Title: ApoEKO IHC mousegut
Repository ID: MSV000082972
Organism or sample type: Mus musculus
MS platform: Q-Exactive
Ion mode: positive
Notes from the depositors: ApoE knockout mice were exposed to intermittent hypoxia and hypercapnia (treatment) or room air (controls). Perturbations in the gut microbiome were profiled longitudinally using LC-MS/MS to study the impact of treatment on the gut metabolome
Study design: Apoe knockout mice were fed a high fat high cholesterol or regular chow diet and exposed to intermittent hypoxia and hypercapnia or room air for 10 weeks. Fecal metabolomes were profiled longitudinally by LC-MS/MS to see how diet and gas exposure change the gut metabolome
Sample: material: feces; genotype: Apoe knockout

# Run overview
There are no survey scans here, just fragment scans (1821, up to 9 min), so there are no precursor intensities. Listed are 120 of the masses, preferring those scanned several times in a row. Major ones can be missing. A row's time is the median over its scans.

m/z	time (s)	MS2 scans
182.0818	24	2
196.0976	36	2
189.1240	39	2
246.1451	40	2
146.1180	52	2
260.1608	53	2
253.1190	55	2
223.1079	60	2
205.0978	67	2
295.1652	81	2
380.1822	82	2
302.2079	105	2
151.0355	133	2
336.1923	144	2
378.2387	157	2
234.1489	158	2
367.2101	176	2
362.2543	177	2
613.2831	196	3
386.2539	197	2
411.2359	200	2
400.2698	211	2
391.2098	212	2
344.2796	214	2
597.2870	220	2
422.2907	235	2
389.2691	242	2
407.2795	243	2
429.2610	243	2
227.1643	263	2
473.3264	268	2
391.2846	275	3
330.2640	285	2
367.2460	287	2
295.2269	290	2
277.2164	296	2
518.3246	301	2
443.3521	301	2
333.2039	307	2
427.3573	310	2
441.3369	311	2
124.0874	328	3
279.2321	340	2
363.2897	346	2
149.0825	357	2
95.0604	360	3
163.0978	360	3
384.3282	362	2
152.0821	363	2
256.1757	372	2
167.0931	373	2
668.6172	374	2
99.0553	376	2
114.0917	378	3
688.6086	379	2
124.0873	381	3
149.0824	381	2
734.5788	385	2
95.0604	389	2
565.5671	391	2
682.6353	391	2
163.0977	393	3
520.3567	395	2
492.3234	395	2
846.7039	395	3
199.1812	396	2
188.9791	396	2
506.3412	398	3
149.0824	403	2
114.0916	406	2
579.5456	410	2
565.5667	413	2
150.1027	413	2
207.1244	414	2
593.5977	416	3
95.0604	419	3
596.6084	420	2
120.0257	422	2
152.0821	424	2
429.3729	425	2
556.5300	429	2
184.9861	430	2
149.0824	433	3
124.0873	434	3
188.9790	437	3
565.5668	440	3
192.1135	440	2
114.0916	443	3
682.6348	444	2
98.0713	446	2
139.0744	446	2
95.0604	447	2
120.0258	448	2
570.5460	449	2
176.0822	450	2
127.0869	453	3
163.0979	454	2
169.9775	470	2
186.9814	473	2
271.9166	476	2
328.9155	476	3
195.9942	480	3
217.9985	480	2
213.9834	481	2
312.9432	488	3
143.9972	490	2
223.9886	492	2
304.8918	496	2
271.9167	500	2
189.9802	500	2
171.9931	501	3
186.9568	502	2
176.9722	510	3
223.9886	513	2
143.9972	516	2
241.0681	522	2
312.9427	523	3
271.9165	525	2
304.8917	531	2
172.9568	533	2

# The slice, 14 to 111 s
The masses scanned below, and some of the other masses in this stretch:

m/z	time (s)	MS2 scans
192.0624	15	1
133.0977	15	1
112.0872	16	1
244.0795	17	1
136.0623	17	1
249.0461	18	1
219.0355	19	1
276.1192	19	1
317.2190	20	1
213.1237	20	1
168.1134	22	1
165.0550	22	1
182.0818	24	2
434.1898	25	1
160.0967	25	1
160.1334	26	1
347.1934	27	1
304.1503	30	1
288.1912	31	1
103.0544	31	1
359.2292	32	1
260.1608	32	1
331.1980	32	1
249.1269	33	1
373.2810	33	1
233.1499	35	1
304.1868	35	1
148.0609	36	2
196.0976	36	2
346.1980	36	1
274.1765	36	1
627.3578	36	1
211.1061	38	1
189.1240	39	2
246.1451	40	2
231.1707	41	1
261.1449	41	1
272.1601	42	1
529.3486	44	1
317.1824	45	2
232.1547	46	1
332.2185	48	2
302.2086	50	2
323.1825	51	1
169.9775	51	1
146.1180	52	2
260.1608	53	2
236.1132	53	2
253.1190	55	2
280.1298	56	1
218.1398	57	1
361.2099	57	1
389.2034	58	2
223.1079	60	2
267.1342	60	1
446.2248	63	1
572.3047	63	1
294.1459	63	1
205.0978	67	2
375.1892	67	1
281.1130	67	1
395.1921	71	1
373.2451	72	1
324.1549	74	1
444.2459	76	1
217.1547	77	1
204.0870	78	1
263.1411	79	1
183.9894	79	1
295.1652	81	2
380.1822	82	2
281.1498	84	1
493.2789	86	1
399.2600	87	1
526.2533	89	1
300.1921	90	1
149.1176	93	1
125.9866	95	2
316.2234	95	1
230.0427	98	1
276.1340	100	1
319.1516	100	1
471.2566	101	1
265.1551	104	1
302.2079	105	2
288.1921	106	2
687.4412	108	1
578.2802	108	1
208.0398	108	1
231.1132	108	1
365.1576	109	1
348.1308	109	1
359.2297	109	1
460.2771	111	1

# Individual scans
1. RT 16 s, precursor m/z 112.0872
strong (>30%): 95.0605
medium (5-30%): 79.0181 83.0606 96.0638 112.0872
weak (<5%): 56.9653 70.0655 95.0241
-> Peaks explained: 95.0605 C5H7N2+, 83.0606 C4H7N2+, 70.0655 C4H8N+. The ion is C5H10N3+. Class: Organonitrogen compounds. Possibly formed in the source.

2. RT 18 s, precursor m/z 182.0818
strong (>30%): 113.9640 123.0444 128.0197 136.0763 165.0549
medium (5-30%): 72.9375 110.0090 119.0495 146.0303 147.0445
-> Mass differences fit NH3 to 165.0549, H2O + NH3 to 147.0445, CH2O2 to 136.0763. Assigned ions: 165.0549 C9H9O3+, 147.0445 C9H7O2+, 136.0763 C8H10NO+, 123.0444 C7H7O2+, 119.0495 C8H7O+. [M+H]+ of C9H11NO3, probably Tyrosine, NC(Cc1ccc(O)cc1)C(=O)O. Some main peaks are unassigned, so the spectrum may be mixed.

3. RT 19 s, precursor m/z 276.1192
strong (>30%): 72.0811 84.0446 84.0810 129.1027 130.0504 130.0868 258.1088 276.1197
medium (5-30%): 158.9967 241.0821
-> Assigned ions: 130.0868 C6H12NO2+, 130.0504 C5H8NO3+, 84.0810 C5H10N+, 84.0446 C4H6NO+. Likely formula C10H17N3O6 ([M+H]+, ion C10H18N3O6+). Class: Carboxylic acids and derivatives.
Structure candidates for C10H17N3O6 [M+H]+, most likely first:
- Gln-Glu, NC(=O)CCC(N)C(=O)NC(CCC(=O)O)C(=O)O 0.10
- not listed 0.90

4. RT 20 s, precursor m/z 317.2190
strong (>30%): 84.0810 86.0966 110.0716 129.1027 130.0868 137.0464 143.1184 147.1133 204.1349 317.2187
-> Peaks explained: 147.1133 C6H15N2O2+, 143.1184 C7H15N2O+. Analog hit: isoleucylisoleucyllysine | CCC(C)C(N)C(=O)NC(C(=O)NC(CCCCN)C(=O)O)C(C)CC | [M+H]+ | delta -56.0626 | -C4H8. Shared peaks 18, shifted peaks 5. Ion C14H29N4O4+, neutral C14H28N4O4. The scaffold is a hypothesis.

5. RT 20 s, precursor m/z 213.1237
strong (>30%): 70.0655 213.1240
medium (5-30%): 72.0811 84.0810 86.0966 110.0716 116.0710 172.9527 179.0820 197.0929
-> Peaks explained: 116.0710 C5H10NO2+, 84.0810 C5H10N+, 70.0655 C4H8N+. The ion is C10H17N2O3+. Class: Carboxylic acids and derivatives.

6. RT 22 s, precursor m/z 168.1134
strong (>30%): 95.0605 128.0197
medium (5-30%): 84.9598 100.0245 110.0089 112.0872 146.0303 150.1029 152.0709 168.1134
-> Assigned product ions: 112.0872 C5H10N3+, 95.0605 C5H7N2+. Likely formula C8H13N3O ([M+H]+, ion C8H14N3O+). Class: Azoles.
Structure candidates for C8H13N3O [M+H]+, most likely first:
- N-[2-(1H-imidazol-5-yl)ethyl]propanamide, CCC(=O)NCCc1cnc[nH]1 (in silico) 0.11
- not listed 0.89

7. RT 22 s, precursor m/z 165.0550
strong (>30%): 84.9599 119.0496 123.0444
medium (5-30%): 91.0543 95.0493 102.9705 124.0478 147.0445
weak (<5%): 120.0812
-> Appears at about the same time as scan 2, and together they fit one molecule, C9H11NO3, as [M+H]+ there and [M+H-NH3]+ here. So this ion is probably C9H9O3+.

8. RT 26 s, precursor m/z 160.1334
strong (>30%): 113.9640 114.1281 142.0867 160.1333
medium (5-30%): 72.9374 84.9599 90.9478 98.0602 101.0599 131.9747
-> The ion is C8H18NO2+. Class: Carboxylic acids and derivatives.

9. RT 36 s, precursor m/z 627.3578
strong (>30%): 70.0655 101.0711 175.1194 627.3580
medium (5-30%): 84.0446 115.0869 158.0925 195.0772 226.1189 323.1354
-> Peaks explained: 175.1194 C6H15N4O2+, 101.0711 C4H9N2O+, 70.0655 C4H8N+. Likely formula C26H46N10O8 ([M+H]+, ion C26H47N10O8+). Class: Polypeptides.

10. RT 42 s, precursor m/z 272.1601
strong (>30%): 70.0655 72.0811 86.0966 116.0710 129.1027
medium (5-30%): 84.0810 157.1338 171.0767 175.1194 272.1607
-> Fragments: 129.1027 C6H13N2O+, 116.0710 C5H10NO2+, 86.0966 C5H12N+, 84.0810 C5H10N+, 72.0811 C4H10N+, 70.0655 C4H8N+. Likely formula C12H21N3O4 ([M+H]+, ion C12H22N3O4+). Class: Carboxylic acids and derivatives.
Structure candidates for C12H21N3O4 [M+H]+, most likely first:
- Gly-Val-Pro, CC(C)C(NC(=O)CN)C(=O)N1CCCC1C(=O)O 0.28
- not listed 0.72

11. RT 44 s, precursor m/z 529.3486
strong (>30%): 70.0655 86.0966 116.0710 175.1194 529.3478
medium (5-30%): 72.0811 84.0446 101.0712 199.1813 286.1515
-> Fragment formulas: 86.0966 C5H12N+, 70.0655 C4H8N+. The ion is C23H45N8O6+. Class: Polypeptides.

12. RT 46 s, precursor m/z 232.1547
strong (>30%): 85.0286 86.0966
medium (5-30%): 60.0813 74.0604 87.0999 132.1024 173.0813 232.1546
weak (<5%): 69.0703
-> Assigned product ions: 86.0966 C5H12N+, 85.0286 C4H5O2+, 74.0604 C3H8NO+. Lipid: CAR 4:0 (C11H21NO4, [M+H]+).

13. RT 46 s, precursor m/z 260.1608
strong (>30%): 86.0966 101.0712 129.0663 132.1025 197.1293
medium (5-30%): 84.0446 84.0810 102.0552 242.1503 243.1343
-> Peaks explained: 132.1025 C6H14NO2+, 101.0712 C4H9N2O+, 86.0966 C5H12N+. Level 3: related to the [M+H]+ ion of gamma-Glutamylleucine, CC(C)CC(N=C(O)CCC(N)C(=O)O)C(=O)O, with +HN -O (-0.9840 Da). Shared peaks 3, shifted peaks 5. Likely C11H21N3O4, observed as [M+H]+. Treat the relationship as a lead only.

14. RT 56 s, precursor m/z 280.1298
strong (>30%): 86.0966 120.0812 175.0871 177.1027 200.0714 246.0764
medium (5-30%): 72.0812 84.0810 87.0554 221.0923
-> Assigned product ions: 200.0714 C12H10NO2+, 177.1027 C10H13N2O+, 120.0812 C8H10N+, 86.0966 C5H12N+. Tentative: asparaginyl-phenylalanine (C13H17N3O4, [M+H]+), NC(=O)CC(N)C(=O)NC(Cc1ccccc1)C(=O)O, or a close isomer. (Carboxylic acids and derivatives)

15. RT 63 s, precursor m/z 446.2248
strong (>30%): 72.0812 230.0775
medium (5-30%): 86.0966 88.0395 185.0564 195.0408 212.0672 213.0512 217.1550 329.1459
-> Fragment formulas: 230.0775 C8H12N3O5+, 88.0395 C3H6NO2+, 72.0812 C4H10N+. Likely formula C18H31N5O8 ([M+H]+, ion C18H32N5O8+). Class: Polypeptides.
Structure candidates for C18H31N5O8 [M+H]+, most likely first:
- CC(C)C(NC(=O)C(NC(=O)C(CC(N)=O)NC(=O)C(N)CC(=O)O)C(C)C)C(=O)O (in silico) 0.18
- not listed 0.82

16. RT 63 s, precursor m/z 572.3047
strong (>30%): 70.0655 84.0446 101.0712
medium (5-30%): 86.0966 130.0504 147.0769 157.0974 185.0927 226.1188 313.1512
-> Likely formula C24H41N7O9 ([M+H]+, ion C24H42N7O9+). Class: Polypeptides.

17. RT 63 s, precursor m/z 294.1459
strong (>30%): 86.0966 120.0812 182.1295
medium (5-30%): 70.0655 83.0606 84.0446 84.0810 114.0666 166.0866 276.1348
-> Fragment formulas: 120.0812 C8H10N+, 86.0966 C5H12N+. Likely formula C14H19N3O4 ([M+H]+, ion C14H20N3O4+).

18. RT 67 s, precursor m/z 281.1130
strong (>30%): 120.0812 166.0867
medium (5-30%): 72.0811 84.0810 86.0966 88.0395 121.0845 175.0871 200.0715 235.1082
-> Fragment formulas: 200.0715 C12H10NO2+, 166.0867 C9H12NO2+, 120.0812 C8H10N+, 88.0395 C3H6NO2+. [M+H]+ of C13H16N2O5. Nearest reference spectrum Asp-Phe, NC(CC(=O)O)C(=O)NC(Cc1ccccc1)C(=O)O; the fit is partial, so an isomer is as likely. Class: Carboxylic acids and derivatives.

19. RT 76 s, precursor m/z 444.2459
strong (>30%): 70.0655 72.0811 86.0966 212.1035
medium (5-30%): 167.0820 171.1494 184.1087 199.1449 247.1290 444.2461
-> Fragments: 247.1290 C10H19N2O5+, 212.1035 C9H14N3O3+, 171.1494 C9H19N2O+, 86.0966 C5H12N+, 72.0811 C4H10N+, 70.0655 C4H8N+. Likely formula C19H33N5O7 ([M+H]+, ion C19H34N5O7+).

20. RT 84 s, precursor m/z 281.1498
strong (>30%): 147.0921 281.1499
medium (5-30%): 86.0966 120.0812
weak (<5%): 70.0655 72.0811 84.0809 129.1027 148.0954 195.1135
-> Assigned ions: 195.1135 C10H15N2O2+, 147.0921 C9H11N2+, 120.0812 C8H10N+, 86.0966 C5H12N+, 84.0809 C5H10N+, 72.0811 C4H10N+. Ion formula probably C14H21N2O4+.

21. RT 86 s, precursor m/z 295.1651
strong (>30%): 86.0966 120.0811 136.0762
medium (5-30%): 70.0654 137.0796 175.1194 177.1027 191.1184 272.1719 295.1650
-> Characteristic ions: 136.0762 tyrosine immonium, 86.0966 leucine/isoleucine immonium. Level 3: C15H22N2O4 | [M+H]+ | H-Tyr-Leu-OH or isomer | CC(C)CC(NC(=O)C(N)Cc1ccc(O)cc1)C(=O)O. Belongs to Organic acids and derivatives > Carboxylic acids and derivatives.

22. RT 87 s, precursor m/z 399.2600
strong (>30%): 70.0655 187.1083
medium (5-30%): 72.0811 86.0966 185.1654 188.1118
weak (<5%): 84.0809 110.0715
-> Fragments: 187.1083 C8H15N2O3+, 70.0655 C4H8N+. Likely formula C19H34N4O5 ([M+H]+, ion C19H35N4O5+). Class: Polypeptides.
Structure candidates for C19H34N4O5 [M+H]+, most likely first:
- CC(C)CC(N)C(=O)NC(C(=O)N1CCCC1C(=O)NC(C)C(=O)O)C(C)C (in silico) 0.06
- CCC(C)C(N)C(=O)NC(C(=O)N1CCCC1C(=O)NC(C)C(=O)O)C(C)C (in silico) 0.04
- CCC(C)C(NC(=O)C(N)C(C)C)C(=O)N1CCCC1C(=O)NC(C)C(=O)O (in silico) 0.04
- not listed 0.86

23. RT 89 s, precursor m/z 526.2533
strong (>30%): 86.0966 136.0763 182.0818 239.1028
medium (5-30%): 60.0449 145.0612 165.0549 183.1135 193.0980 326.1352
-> Peaks explained: 326.1352 C14H20N3O6+, 239.1028 C11H15N2O4+, 182.0818 C9H12NO3+, 165.0549 C9H9O3+, 136.0763 C8H10NO+, 86.0966 C5H12N+. Likely formula C23H35N5O9 ([M+H]+, ion C23H36N5O9+). Class: Polypeptides.
Structure candidates for C23H35N5O9 [M+H]+, most likely first:
- CC(C)CC(N)C(=O)NC(CO)C(=O)NC(CO)C(=O)NCC(=O)NC(Cc1ccc(O)cc1)C(=O)O (in silico) 0.21
- not listed 0.79

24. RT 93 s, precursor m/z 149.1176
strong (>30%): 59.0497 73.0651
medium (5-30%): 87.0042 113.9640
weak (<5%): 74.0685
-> Fragments: 73.0651 C4H9O+, 59.0497 C3H7O+. Likely formula C7H16O3 ([M+H]+, ion C7H17O3+). Class: Organooxygen compounds.
Structure candidates for C7H16O3 [M+H]+, most likely first:
- 1-(1-methoxypropan-2-yloxy)propan-2-ol, COCC(C)OCC(C)O 0.13
- 2-(2-methoxypropoxy)propan-1-ol, COC(C)COC(C)CO 0.05
- not listed 0.82

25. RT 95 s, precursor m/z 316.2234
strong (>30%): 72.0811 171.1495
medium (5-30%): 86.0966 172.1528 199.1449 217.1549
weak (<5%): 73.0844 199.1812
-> Peaks explained: 199.1449 C10H19N2O2+, 171.1495 C9H19N2O+, 86.0966 C5H12N+, 72.0811 C4H10N+. [M+H]+ of C15H29N3O4; probably CC(C)C(N)C(=O)NC(C(=O)NC(C(=O)O)C(C)C)C(C)C or a near isomer. Class: Polypeptides.

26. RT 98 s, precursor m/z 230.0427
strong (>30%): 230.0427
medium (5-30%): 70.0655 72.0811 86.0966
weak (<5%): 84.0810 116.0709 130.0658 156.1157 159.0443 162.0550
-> The ion is C10H9NNaO4+. This ion alone may not settle the call.

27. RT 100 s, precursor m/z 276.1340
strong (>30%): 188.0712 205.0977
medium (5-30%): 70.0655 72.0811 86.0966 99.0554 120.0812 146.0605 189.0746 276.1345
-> Peaks explained: 205.0977 C11H13N2O2+, 188.0712 C11H10NO2+, 86.0966 C5H12N+. [M+H]+ of C14H17N3O3; probably Alanyl-tryptophan, CC(N)C(=O)NC(Cc1c[nH]c2ccccc12)C(=O)O or a near isomer. Class: Carboxylic acids and derivatives.

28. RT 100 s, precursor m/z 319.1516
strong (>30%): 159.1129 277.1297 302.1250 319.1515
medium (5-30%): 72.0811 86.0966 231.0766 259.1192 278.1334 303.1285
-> Assigned ions: 302.1250 C14H16N5O3+, 277.1297 C13H17N4O3+. Ion formula probably C14H19N6O3+.

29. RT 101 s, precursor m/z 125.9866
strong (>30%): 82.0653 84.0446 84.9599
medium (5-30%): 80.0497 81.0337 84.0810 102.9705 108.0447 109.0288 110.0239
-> No annotation.

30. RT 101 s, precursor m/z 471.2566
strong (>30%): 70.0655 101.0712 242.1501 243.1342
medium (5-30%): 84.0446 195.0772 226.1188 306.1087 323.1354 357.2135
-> Assigned product ions: 357.2135 C16H29N4O5+, 243.1342 C11H19N2O4+, 242.1501 C11H20N3O3+, 195.0772 C9H11N2O3+, 101.0712 C4H9N2O+, 70.0655 C4H8N+. Likely formula C20H34N6O7 ([M+H]+, ion C20H35N6O7+).
Structure candidates for C20H34N6O7 [M+H]+, most likely first:
- CC(C)CC(NC(=O)C(CCC(N)=O)NC(=O)C1CCCN1C(=O)C(N)CC(N)=O)C(=O)O (in silico) 0.09
- CCC(C)C(NC(=O)C(CCC(N)=O)NC(=O)C1CCCN1C(=O)C(N)CC(N)=O)C(=O)O (in silico) 0.04
- not listed 0.87

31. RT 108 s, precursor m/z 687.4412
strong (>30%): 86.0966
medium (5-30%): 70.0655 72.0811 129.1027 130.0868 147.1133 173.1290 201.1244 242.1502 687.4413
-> Peaks explained: 242.1502 C11H20N3O3+, 147.1133 C6H15N2O2+, 130.0868 C6H12NO2+, 129.1027 C6H13N2O+, 86.0966 C5H12N+, 72.0811 C4H10N+. Likely formula C31H58N8O9 ([M+H]+, ion C31H59N8O9+). Class: Carboxylic acids and derivatives.
Structure candidates for C31H58N8O9 [M+H]+, most likely first:
- CCC(C)C(N)C(=O)NC(CCC(N)=O)C(=O)NC(C(=O)NC(C(=O)NC(C(=O)NC(CCCCN)C(=O)O)C(C)C)C(C)O)C(C)C (in silico) 0.10
- not listed 0.90

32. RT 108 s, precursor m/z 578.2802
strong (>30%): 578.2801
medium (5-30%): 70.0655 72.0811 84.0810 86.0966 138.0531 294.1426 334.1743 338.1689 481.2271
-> Likely formula C25H41N5O9 ([M+Na]+, ion C25H41N5NaO9+).

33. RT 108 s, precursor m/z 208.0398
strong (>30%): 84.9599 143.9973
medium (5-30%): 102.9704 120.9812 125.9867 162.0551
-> Probably not a sample metabolite as such: calcium adduct ion, CaC7H10N3O2+.

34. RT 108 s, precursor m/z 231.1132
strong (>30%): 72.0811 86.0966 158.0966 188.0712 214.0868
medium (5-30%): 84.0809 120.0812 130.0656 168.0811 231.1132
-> Mass differences fit NH3 to 214.0868. Assigned ions: 158.0966 C11H12N+, 72.0811 C4H10N+. [M+H]+ of C13H14N2O2, probably Tetrahydroharman-3-carboxylic acid, CC1NC(C(=O)O)Cc2c1[nH]c1ccccc21. Class: Harmala alkaloids.
Structure candidates for C13H14N2O2 [M+H]+, most likely first:
- Tetrahydroharman-3-carboxylic acid, CC1NC(C(=O)O)Cc2c1[nH]c1ccccc21 0.89
- not listed 0.11

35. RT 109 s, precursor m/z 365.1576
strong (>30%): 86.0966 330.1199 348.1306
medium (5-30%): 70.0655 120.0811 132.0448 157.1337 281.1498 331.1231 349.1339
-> Mass differences fit NH3 to 348.1306, H2O + NH3 to 330.1199. Candidate ion formulas, none certain: C15H21N6O5+ 0.53. If right, neutral C15H20N6O5, [M+H]+. Assuming C15H21N6O5+: fragments: 348.1306 C15H18N5O5+, 330.1199 C15H16N5O4+, 157.1337 C8H17N2O+, 120.0811 C8H10N+, 86.0966 C5H12N+, 70.0655 C4H8N+.

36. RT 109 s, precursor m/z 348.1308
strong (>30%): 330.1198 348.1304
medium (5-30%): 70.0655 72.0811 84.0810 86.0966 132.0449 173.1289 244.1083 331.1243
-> Mass differences fit H2O to 330.1198. Candidate ion formulas, none certain: C15H18N5O5+ 0.88. If right, neutral C15H17N5O5, [M+H]+. Assuming C15H18N5O5+: assigned product ions: 330.1198 C15H16N5O4+, 132.0449 C8H6NO+, 86.0966 C5H12N+.

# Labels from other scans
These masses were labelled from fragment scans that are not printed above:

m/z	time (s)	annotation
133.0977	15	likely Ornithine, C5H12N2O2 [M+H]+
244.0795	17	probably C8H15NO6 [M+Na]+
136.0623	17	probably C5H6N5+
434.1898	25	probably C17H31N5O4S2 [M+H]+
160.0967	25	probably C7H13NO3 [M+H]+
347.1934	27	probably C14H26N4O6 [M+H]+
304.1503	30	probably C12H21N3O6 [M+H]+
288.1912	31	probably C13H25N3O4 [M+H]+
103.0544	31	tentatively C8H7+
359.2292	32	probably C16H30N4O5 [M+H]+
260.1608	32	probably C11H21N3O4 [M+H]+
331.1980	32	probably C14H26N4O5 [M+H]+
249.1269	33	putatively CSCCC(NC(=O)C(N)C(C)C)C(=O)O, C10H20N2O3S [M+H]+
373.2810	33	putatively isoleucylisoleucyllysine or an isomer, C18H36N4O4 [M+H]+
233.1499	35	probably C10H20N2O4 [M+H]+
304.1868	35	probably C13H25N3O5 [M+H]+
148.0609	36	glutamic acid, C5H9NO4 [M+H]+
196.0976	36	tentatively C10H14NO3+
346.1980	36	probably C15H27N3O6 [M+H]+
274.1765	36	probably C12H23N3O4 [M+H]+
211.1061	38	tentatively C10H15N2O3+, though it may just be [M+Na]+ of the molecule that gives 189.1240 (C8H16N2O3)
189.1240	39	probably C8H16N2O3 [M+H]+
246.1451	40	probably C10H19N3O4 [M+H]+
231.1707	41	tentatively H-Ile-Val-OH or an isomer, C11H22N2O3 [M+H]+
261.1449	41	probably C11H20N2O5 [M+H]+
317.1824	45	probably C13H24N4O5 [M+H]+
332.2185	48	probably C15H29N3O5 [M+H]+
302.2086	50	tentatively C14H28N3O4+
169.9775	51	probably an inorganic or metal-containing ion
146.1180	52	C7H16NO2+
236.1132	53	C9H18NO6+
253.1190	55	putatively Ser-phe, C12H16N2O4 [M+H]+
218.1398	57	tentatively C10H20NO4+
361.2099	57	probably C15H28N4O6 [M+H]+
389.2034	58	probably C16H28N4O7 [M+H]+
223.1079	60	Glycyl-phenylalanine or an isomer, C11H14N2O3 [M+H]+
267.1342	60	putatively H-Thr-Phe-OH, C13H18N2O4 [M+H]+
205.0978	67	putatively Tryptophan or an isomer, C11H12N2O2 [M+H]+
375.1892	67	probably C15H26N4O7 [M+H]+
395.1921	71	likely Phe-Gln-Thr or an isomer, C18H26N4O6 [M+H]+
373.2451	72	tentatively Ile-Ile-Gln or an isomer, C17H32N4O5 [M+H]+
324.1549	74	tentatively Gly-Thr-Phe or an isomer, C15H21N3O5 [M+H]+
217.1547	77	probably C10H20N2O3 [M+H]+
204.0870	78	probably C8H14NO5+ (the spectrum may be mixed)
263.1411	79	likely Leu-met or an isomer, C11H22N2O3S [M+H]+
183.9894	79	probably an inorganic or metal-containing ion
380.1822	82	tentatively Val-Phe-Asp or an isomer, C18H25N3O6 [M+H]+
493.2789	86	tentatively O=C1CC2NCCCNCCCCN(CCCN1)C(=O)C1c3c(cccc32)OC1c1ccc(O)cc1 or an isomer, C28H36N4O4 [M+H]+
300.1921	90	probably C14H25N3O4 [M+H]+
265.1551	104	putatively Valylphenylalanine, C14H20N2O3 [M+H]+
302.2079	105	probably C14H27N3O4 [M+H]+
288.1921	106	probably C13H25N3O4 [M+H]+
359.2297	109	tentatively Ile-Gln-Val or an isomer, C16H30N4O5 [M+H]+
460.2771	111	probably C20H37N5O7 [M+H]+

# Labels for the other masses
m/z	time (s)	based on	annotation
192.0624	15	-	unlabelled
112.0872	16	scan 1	C5H10N3+
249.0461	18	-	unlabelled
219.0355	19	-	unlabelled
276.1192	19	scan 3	probably C10H17N3O6 [M+H]+
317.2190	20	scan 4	probably C14H28N4O4 [M+H]+
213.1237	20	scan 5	C10H17N2O3+
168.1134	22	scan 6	probably C8H13N3O [M+H]+
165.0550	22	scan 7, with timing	probably [M+H-NH3]+ of the molecule that gives 182.0818 (likely Tyrosine)
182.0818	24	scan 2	likely Tyrosine, C9H11NO3 [M+H]+ (the spectrum may be mixed)
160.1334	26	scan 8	C8H18NO2+
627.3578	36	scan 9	probably C26H46N10O8 [M+H]+
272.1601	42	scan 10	probably C12H21N3O4 [M+H]+
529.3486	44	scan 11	C23H45N8O6+
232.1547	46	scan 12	CAR 4:0, C11H21NO4 [M+H]+
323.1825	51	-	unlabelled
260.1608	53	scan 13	probably C11H21N3O4 [M+H]+
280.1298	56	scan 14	tentatively asparaginyl-phenylalanine or an isomer, C13H17N3O4 [M+H]+
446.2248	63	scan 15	probably C18H31N5O8 [M+H]+
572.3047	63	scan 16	probably C24H41N7O9 [M+H]+
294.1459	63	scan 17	probably C14H19N3O4 [M+H]+
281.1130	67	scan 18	tentatively Asp-Phe or an isomer, C13H16N2O5 [M+H]+
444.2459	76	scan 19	probably C19H33N5O7 [M+H]+
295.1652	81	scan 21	tentatively H-Tyr-Leu-OH or an isomer, C15H22N2O4 [M+H]+
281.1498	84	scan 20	tentatively C14H21N2O4+
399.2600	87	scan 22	probably C19H34N4O5 [M+H]+
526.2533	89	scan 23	probably C23H35N5O9 [M+H]+
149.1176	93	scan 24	probably C7H16O3 [M+H]+
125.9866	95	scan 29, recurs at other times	unlabelled (perhaps background, or a peak's tail)
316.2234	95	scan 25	likely CC(C)C(N)C(=O)NC(C(=O)NC(C(=O)O)C(C)C)C(C)C or an isomer, C15H29N3O4 [M+H]+
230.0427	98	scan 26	probably C10H9NNaO4+
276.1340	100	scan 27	likely Alanyl-tryptophan or an isomer, C14H17N3O3 [M+H]+
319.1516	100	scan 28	tentatively C14H19N6O3+
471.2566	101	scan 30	probably C20H34N6O7 [M+H]+
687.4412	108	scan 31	probably C31H58N8O9 [M+H]+
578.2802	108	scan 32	probably C25H41N5O9 [M+Na]+
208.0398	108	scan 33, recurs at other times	probably a calcium adduct ion (perhaps background, or a peak's tail)
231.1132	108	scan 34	likely Tetrahydroharman-3-carboxylic acid, C13H14N2O2 [M+H]+
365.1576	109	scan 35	unlabelled
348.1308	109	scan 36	unlabelled

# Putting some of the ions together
- At 24 s, 2 masses probably come from one molecule, likely Tyrosine (C9H11NO3): 182.0818 [M+H]+ and 165.0550 [M+H-NH3]+.